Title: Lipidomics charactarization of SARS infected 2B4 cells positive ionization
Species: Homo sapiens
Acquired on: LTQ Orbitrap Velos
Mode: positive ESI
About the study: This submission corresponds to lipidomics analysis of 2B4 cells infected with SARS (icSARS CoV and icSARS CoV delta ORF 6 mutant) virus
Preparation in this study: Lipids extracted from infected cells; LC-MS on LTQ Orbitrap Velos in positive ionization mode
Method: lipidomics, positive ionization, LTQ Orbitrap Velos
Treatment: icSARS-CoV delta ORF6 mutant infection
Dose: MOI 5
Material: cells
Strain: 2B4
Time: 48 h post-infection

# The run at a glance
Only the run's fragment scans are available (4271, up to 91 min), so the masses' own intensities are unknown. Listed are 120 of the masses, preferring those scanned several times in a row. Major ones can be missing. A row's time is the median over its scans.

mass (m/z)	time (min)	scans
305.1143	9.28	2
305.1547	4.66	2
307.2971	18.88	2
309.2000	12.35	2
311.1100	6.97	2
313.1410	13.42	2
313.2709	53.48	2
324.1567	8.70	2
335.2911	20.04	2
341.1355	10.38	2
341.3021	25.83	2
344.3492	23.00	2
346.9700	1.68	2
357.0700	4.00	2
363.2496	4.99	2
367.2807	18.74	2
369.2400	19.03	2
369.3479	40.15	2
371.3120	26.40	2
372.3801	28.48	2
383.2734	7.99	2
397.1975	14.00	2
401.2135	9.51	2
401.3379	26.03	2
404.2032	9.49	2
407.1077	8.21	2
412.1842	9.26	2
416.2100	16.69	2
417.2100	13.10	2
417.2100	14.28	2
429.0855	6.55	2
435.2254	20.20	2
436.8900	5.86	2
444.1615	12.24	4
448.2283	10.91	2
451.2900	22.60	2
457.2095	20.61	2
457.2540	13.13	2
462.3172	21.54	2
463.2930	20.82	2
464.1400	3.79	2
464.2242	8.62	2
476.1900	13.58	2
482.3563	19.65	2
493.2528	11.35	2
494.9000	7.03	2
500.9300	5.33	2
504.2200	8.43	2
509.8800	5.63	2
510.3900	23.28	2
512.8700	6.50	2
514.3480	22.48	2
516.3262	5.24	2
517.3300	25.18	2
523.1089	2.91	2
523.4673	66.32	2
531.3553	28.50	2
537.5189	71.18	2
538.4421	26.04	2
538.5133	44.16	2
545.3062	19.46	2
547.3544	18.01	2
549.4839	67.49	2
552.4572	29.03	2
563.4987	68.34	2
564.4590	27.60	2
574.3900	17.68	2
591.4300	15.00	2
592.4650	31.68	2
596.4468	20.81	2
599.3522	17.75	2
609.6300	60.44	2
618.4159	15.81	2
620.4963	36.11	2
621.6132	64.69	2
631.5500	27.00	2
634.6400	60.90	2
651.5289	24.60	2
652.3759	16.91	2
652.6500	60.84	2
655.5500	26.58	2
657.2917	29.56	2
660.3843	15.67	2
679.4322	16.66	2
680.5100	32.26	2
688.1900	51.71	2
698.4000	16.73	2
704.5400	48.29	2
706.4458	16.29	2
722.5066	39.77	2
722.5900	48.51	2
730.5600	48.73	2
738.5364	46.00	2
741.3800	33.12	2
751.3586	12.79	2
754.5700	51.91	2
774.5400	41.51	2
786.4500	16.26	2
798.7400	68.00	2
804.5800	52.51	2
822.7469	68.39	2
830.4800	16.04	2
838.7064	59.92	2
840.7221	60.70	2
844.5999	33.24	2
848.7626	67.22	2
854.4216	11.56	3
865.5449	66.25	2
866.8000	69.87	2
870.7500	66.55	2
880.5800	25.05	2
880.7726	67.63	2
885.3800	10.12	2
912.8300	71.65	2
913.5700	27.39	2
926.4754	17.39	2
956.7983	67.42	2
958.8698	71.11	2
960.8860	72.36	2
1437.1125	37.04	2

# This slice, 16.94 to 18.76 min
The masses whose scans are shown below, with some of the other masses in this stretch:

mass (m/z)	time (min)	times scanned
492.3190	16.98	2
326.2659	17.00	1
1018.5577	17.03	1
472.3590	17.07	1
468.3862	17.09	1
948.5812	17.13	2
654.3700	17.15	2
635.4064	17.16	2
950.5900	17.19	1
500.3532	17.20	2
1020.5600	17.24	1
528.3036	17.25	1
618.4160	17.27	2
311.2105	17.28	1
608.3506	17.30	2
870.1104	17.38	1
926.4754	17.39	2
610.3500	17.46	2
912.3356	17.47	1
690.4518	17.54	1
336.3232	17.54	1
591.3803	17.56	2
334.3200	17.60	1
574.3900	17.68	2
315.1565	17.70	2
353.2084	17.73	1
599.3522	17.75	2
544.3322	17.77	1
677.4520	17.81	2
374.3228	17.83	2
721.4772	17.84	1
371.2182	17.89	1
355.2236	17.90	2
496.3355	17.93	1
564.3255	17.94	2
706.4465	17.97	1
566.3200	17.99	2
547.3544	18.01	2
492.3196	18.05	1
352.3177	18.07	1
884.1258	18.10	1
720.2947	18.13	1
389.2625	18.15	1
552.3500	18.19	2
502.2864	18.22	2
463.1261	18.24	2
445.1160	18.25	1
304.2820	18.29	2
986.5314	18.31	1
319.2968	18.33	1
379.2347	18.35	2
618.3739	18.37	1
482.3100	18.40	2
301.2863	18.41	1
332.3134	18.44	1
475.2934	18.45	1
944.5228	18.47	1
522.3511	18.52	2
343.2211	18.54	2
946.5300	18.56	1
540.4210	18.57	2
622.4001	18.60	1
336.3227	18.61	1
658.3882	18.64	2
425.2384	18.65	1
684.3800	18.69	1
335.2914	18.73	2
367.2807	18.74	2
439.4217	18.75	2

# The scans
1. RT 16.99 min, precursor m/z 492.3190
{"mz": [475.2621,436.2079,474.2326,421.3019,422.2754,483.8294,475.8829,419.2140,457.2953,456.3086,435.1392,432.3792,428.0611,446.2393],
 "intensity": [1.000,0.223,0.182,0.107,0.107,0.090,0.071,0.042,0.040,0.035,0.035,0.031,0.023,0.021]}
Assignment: Ion formula probably C28H47NO4P+. Another ion of the same compound would help confirm this. Much of the strong signal is not assigned to this ion.

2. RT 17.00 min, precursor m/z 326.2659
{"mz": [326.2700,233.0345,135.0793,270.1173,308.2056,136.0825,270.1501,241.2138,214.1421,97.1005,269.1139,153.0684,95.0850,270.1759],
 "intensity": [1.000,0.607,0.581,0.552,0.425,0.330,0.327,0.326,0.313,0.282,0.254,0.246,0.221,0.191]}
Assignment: Small ions: 97.1005 C7H13+, 95.0850 C7H11+.

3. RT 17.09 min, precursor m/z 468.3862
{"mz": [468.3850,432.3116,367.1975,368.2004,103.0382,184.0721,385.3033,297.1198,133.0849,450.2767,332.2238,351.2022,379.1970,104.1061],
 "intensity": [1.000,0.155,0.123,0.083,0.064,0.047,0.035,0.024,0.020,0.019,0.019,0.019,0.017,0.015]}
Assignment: Small ions: 133.0849 C6H13O3+, 104.1061 C5H14NO+, 103.0382 C4H7O3+.

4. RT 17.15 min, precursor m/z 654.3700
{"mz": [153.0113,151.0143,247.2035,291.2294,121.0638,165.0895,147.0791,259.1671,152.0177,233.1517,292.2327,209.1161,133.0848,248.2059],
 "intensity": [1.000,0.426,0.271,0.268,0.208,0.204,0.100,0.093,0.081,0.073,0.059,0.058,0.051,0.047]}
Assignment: Small ions: 133.0848 C6H13O3+, 121.0638 C8H9O+.

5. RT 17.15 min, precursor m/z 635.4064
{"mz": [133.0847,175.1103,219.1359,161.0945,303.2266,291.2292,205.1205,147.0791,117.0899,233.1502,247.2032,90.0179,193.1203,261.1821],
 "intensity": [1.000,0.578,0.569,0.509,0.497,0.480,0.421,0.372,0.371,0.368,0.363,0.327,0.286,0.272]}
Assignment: Small ions: 133.0847 C6H13O3+, 117.0899 C6H13O2+.

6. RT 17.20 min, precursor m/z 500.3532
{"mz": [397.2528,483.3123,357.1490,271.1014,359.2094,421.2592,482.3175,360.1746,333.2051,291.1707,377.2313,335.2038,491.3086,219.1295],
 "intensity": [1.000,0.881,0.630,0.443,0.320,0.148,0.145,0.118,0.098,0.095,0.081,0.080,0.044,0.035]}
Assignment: Composition C27H50NO7+; not identified further. This scan alone may not settle the call. Much of the strong signal is not assigned to this ion.

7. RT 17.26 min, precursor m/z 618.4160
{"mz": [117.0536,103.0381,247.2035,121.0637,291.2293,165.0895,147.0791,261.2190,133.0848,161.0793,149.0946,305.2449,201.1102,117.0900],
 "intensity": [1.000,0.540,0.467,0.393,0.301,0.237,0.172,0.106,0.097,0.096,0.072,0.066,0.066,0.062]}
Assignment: Tentatively CCCCCCCCCc1ccc(OCCOCCOCCOCCOCCOCCOCCOCC(=O)OC)cc1 or a related isomer (C32H56O10, [M+NH4]+).
Possible structures for C32H56O10 [M+NH4]+ (probability): 35% CCCCCCCCCc1ccc(OCCOCCOCCOCCOCCOCCOCCOCC(=O)OC)cc1 | 23% CCCCCCCCCc1ccc(OCCOCCOCCOCCOCCOCCOCCOCCC(=O)O)cc1 | 42% something else
Assigned peaks: 103.0381 C4H7O3+ | 117.0536 C5H9O3+ | 117.0900 C6H13O2+ | 121.0637 C8H9O+ | 133.0848 C6H13O3+ | 147.0791 C10H11O+ | 149.0946 C10H13O+ | 161.0793 C7H13O4+ | 165.0895 C10H13O2+ | 201.1102 C10H17O4+ | 247.2035 C17H27O+ | 261.2190 C18H29O+ | 291.2293 C19H31O2+ | 305.2449 C20H33O2+

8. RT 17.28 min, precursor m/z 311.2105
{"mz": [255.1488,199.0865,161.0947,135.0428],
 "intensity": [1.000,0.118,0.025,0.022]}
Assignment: Likely formula C18H31O2P ([M+H]+, ion C18H32O2P+).
Possible structures for C18H31O2P [M+H]+ (probability): 15% CC(C)(C)c1cc(C(C)(C)C)c(OPO)c(C(C)(C)C)c1 (in silico) | 85% something else
Assigned peaks: 199.0865 C10H16O2P+ | 255.1488 C14H24O2P+ loss of C4H8

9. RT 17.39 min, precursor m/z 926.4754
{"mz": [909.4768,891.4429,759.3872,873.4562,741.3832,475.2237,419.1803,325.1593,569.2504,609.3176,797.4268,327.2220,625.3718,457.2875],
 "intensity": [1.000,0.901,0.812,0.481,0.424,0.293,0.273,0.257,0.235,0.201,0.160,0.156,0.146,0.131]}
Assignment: Composition C57H68NO10+; not identified further. Class: Benzene and substituted derivatives. This scan alone may not settle the call.
Assigned peaks: 475.2237 C33H31O3+ | 569.2504 C35H37O7+ | 609.3176 C39H45O6+ | 625.3718 C40H51NO5+• | 741.3832 C44H55NO9+• | 759.3872 C51H53NO5+• | 909.4768 C57H67NO9+•

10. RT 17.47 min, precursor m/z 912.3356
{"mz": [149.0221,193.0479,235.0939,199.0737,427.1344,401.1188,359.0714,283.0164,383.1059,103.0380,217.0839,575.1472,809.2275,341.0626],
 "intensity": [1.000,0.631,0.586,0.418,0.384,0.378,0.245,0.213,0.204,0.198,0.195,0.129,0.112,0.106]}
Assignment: Ion formula probably C49H54NO16+.
Assigned peaks: 103.0380 C4H7O3+ | 149.0221 C8H5O3+ | 193.0479 C10H9O4+ | 199.0737 C13H11O2+ | 217.0839 C13H13O3+ | 235.0939 C13H15O4+ | 341.0626 C18H13O7+ | 401.1188 C21H21O8+ | 427.1344 C23H23O8+ | 809.2275 C43H39NO15+•

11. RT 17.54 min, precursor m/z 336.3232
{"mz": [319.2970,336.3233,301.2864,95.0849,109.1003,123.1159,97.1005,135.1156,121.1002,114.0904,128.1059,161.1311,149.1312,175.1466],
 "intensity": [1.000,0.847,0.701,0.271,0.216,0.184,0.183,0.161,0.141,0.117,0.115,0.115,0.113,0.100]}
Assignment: A weak lead: FA 22:2 amide, C22H41NO, [M+H]+.
Assigned peaks: 95.0849 C7H11+ | 97.1005 C7H13+ | 109.1003 C8H13+ | 114.0904 C6H12NO+ | 121.1002 C9H13+ | 123.1159 C9H15+ | 128.1059 C7H14NO+ | 135.1156 C10H15+ | 149.1312 C11H17+ | 161.1311 C12H17+ | 175.1466 C13H19+ | 301.2864 C22H37+ loss of H2O + NH3 | 319.2970 C22H39O+ loss of NH3 | 336.3233 precursor

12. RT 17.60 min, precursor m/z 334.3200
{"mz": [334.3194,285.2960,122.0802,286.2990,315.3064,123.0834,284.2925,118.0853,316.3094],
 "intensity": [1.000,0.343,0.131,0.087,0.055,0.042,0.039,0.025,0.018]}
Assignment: Small ions: 122.0802 C4H12NO3+, 118.0853 C5H12NO2+.

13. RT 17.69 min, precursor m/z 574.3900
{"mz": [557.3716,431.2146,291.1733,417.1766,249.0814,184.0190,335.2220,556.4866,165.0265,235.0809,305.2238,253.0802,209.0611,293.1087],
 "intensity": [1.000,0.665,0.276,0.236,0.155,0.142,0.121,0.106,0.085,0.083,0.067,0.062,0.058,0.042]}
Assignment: Composition C30H56NO9+; not identified further. This scan alone may not settle the call.

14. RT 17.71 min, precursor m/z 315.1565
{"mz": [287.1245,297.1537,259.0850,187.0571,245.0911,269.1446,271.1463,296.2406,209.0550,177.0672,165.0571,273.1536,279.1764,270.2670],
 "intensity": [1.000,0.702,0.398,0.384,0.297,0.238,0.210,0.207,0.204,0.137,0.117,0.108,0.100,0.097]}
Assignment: Ion formula probably C19H23O4+.

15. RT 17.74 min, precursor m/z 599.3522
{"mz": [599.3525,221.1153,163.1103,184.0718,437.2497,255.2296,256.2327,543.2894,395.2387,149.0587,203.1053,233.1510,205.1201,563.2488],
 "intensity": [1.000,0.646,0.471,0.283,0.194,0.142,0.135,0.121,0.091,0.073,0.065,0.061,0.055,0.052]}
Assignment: Mass differences fit C4H8 to 543.2894. Candidate ion formulas, none certain: C35H51O8+ 0.79. Top candidate: [M+H]+ of C35H50O8. If C35H51O8+: assigned ions: 543.2894 C31H43O8+, 437.2497 C24H37O7+, 395.2387 C22H35O6+, 255.2296 C16H31O2+, 233.1510 C15H21O2+, 221.1153 C13H17O3+, 205.1201 C13H17O2+, 203.1053 C13H15O2+, 163.1103 C11H15O+, 149.0587 C9H9O2+.

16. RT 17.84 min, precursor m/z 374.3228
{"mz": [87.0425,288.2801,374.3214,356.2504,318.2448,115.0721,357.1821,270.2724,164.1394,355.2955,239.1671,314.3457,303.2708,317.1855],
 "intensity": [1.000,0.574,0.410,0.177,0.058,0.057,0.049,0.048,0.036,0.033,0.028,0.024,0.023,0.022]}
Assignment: Ion formula probably C21H44NO4+. This scan alone may not settle the call.
Assigned peaks: 87.0425 C4H7O2+ | 374.3214 precursor

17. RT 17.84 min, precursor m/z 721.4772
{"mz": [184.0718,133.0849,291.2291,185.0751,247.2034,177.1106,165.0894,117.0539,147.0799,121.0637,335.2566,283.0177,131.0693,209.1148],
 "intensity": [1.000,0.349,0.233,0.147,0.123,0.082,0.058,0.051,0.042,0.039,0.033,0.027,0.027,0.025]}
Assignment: Small ions: 133.0849 C6H13O3+, 117.0539 C5H9O3+.

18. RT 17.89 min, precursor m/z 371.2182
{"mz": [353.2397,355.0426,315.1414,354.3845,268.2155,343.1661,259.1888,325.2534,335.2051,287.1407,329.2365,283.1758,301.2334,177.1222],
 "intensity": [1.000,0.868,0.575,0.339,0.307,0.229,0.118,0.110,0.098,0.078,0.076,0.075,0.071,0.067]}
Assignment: Ion formula probably C23H31O4+. This scan alone may not settle the call. Much of the strong signal is not assigned to this ion.

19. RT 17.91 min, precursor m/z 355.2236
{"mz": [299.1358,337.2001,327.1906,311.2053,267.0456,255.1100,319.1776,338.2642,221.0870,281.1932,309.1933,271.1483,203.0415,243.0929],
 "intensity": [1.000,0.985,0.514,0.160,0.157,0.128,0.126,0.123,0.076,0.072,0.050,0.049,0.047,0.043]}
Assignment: Ion formula probably C23H31O3+. This scan alone may not settle the call. Much of the strong signal is not assigned to this ion.

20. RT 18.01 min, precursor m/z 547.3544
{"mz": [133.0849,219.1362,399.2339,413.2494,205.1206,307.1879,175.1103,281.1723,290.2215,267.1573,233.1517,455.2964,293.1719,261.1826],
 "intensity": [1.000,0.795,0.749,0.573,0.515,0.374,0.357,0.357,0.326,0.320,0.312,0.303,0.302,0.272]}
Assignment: Small ions: 133.0849 C6H13O3+.

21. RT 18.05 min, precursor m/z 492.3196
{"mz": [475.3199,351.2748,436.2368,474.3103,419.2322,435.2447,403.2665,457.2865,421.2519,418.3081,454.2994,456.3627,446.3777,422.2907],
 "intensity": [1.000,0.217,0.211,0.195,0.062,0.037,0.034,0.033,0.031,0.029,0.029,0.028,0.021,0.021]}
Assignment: Ion formula probably C28H47NO4P+. Another ion of the same compound would help confirm this.

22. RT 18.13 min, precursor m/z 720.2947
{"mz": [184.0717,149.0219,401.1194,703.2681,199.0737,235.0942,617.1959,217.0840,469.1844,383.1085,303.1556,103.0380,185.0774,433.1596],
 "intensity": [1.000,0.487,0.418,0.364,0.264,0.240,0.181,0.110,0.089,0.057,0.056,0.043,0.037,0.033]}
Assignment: Mass differences fit NH3 to 703.2681. Candidate ion formulas, none certain: C39H46NO12+ 0.73. If C39H46NO12+: assigned product ions: 703.2681 C39H43O12+, 617.1959 C34H33O11+, 401.1194 C21H21O8+, 383.1085 C21H19O7+, 303.1556 C18H23O4+, 235.0942 C13H15O4+, 217.0840 C13H13O3+, 199.0737 C13H11O2+, 149.0219 C8H5O3+, 103.0380 C4H7O3+.

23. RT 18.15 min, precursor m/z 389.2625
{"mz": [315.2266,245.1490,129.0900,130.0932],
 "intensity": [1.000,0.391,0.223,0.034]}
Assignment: Small ions: 129.0900 C7H13O2+. Candidate ion formulas, none certain: C22H38NaO4+ 0.11.

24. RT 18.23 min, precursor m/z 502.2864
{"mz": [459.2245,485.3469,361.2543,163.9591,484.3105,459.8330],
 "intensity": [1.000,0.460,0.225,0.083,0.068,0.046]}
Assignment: Composition C23H46NNaO7P+; not identified further. This scan alone may not settle the call. Much of the strong signal is not assigned to this ion.

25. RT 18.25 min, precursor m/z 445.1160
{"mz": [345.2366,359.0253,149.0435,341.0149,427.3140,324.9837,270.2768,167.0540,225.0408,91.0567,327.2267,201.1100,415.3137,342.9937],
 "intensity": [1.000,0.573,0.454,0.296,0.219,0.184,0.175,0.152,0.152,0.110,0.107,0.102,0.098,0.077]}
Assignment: Reads as siloxane background ion.

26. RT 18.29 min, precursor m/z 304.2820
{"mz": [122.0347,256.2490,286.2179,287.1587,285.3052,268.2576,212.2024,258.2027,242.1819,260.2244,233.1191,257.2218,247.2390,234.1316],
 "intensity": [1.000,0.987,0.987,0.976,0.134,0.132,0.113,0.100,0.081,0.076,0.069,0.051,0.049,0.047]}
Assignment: Ion formula probably C17H38NO3+.

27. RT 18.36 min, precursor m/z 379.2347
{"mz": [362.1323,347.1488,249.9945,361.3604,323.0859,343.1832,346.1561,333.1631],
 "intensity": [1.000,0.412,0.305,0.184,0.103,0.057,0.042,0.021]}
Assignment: Ion formula probably C24H31N2O2+. This scan alone may not settle the call. Much of the strong signal is not assigned to this ion.

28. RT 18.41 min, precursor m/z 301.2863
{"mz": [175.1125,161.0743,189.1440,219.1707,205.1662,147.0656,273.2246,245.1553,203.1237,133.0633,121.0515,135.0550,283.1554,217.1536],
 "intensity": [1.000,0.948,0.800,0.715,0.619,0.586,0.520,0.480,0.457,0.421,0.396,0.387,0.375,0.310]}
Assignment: Composition C22H37+; not identified further. This scan alone may not settle the call. Much of the strong signal is not assigned to this ion.

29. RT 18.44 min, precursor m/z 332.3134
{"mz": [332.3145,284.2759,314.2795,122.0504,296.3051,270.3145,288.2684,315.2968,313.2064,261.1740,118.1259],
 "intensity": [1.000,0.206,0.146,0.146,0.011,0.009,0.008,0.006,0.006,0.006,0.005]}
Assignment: Ion formula probably C19H42NO3+. This scan alone may not settle the call.

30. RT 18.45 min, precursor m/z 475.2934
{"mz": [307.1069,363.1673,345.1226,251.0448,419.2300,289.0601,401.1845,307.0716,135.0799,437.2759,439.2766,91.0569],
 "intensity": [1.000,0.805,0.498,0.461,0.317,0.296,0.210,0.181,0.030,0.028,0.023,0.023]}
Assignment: Likely formula C28H43O4P ([M+H]+, ion C28H44O4P+). Much of the strong signal is not assigned to this ion.

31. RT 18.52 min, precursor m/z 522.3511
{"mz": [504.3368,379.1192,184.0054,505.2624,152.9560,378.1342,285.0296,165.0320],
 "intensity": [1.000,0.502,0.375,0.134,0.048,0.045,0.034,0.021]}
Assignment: Ion formula probably C26H53NO7P+. Much of the strong signal is not assigned to this ion.

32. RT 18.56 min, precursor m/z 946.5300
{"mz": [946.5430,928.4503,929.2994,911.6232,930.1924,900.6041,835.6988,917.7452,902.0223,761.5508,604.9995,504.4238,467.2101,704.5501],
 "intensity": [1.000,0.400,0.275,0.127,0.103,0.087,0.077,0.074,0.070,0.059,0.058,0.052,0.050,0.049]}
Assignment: Ion formula probably C47H80NO18+. This scan alone may not settle the call.

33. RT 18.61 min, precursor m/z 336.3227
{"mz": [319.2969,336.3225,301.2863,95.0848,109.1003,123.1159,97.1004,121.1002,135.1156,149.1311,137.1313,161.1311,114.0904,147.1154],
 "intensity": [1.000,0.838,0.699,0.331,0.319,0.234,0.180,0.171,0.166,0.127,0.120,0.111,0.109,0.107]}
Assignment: A weak lead: FA 22:2 amide, C22H41NO, [M+H]+.
Assigned peaks: 95.0848 C7H11+ | 97.1004 C7H13+ | 109.1003 C8H13+ | 114.0904 C6H12NO+ | 121.1002 C9H13+ | 123.1159 C9H15+ | 135.1156 C10H15+ | 137.1313 C10H17+ | 147.1154 C11H15+ | 149.1311 C11H17+ | 161.1311 C12H17+ | 301.2863 C22H37+ loss of H2O + NH3 | 319.2969 C22H39O+ loss of NH3 | 336.3225 precursor

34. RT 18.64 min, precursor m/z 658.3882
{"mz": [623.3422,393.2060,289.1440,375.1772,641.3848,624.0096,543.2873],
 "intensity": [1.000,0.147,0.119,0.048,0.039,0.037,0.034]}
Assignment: Composition C37H56NO9+; not identified further. This scan alone may not settle the call.

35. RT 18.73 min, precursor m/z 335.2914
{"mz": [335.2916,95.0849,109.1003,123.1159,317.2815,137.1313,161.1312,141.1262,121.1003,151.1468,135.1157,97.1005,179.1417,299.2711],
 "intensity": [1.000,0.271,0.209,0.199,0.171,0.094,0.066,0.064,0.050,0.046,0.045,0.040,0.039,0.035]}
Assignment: Likely formula C22H38O2 ([M+H]+, ion C22H39O2+). Class: Fatty Acyls.
Assigned peaks: 95.0849 C7H11+ | 97.1005 C7H13+ | 109.1003 C8H13+ | 121.1003 C9H13+ | 123.1159 C9H15+ | 135.1157 C10H15+ | 137.1313 C10H17+ | 141.1262 C9H17O+ | 151.1468 C11H19+ | 161.1312 C12H17+ | 179.1417 C12H19O+ | 299.2711 C22H35+ loss of 2 H2O | 317.2815 C22H37O+ loss of H2O | 335.2916 precursor

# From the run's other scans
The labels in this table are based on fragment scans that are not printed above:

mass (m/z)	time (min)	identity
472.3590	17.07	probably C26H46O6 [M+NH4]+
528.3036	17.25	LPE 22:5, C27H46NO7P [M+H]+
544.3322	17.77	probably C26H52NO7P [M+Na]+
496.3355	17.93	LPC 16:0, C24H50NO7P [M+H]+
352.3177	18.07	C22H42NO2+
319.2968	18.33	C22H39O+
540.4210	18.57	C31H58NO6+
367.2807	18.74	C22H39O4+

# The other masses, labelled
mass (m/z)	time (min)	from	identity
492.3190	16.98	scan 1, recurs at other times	tentatively C28H47NO4P+ (the spectrum may be mixed) (perhaps background, or a peak's tail)
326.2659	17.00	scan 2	unknown
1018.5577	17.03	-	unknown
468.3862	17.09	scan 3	unknown
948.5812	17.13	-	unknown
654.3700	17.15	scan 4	unknown
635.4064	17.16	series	likely a PEG-type polymer or detergent, in a series with steps of C2H4O
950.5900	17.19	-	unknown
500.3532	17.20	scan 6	probably C27H50NO7+ (the spectrum may be mixed)
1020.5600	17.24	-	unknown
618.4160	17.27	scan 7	tentatively CCCCCCCCCc1ccc(OCCOCCOCCOCCOCCOCCOCCOCC(=O)OC)cc1 or an isomer, C32H56O10 [M+NH4]+, usually a lab contaminant
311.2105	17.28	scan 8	probably C18H31O2P [M+H]+
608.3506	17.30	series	likely a PEG-type polymer or detergent, in a series with steps of C2H4O
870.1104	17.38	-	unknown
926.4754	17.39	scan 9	probably C57H68NO10+
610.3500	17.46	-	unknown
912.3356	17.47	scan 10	tentatively C49H54NO16+
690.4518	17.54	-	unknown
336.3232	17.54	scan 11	tentatively FA 22:2 amide, C22H41NO [M+H]+, usually a lab contaminant
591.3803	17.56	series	likely a PEG-type polymer or detergent, in a series with steps of C2H4O
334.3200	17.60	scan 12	unknown
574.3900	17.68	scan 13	probably C30H56NO9+
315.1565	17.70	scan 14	tentatively C19H23O4+
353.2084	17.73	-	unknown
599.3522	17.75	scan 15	unknown
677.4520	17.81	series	likely a PEG-type polymer or detergent, in a series with steps of C2H4O
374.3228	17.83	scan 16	tentatively C21H44NO4+
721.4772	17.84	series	likely a PEG-type polymer or detergent, in a series with steps of C2H4O
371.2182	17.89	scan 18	tentatively C23H31O4+ (the spectrum may be mixed)
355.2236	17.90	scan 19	tentatively C23H31O3+ (the spectrum may be mixed)
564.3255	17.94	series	likely a PEG-type polymer or detergent, in a series with steps of C2H4O
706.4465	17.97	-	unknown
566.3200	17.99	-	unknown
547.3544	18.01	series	likely a PEG-type polymer or detergent, in a series with steps of C2H4O
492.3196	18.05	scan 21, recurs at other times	tentatively C28H47NO4P+ (perhaps background, or a peak's tail)
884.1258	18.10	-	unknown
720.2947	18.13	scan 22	unknown
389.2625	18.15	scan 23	unknown
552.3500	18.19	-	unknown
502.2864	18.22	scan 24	probably C23H46NNaO7P+ (the spectrum may be mixed)
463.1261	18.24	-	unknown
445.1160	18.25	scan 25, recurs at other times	probably a siloxane background ion (perhaps background, or a peak's tail)
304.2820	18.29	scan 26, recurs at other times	tentatively C17H38NO3+ (perhaps background, or a peak's tail)
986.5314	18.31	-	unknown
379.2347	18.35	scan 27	tentatively C24H31N2O2+ (the spectrum may be mixed)
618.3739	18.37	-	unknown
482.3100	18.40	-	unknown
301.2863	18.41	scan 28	probably C22H37+ (the spectrum may be mixed)
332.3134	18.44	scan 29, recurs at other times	tentatively C19H42NO3+ (perhaps background, or a peak's tail)
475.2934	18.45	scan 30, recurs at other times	probably C28H43O4P [M+H]+ (the spectrum may be mixed) (perhaps background, or a peak's tail)
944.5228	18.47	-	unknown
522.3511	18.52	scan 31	tentatively C26H53NO7P+ (the spectrum may be mixed)
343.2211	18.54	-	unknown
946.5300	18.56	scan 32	tentatively C47H80NO18+
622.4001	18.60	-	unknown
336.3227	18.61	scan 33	tentatively FA 22:2 amide, C22H41NO [M+H]+, usually a lab contaminant
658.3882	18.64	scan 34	probably C37H56NO9+
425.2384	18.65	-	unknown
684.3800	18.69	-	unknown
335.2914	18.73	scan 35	probably C22H38O2 [M+H]+
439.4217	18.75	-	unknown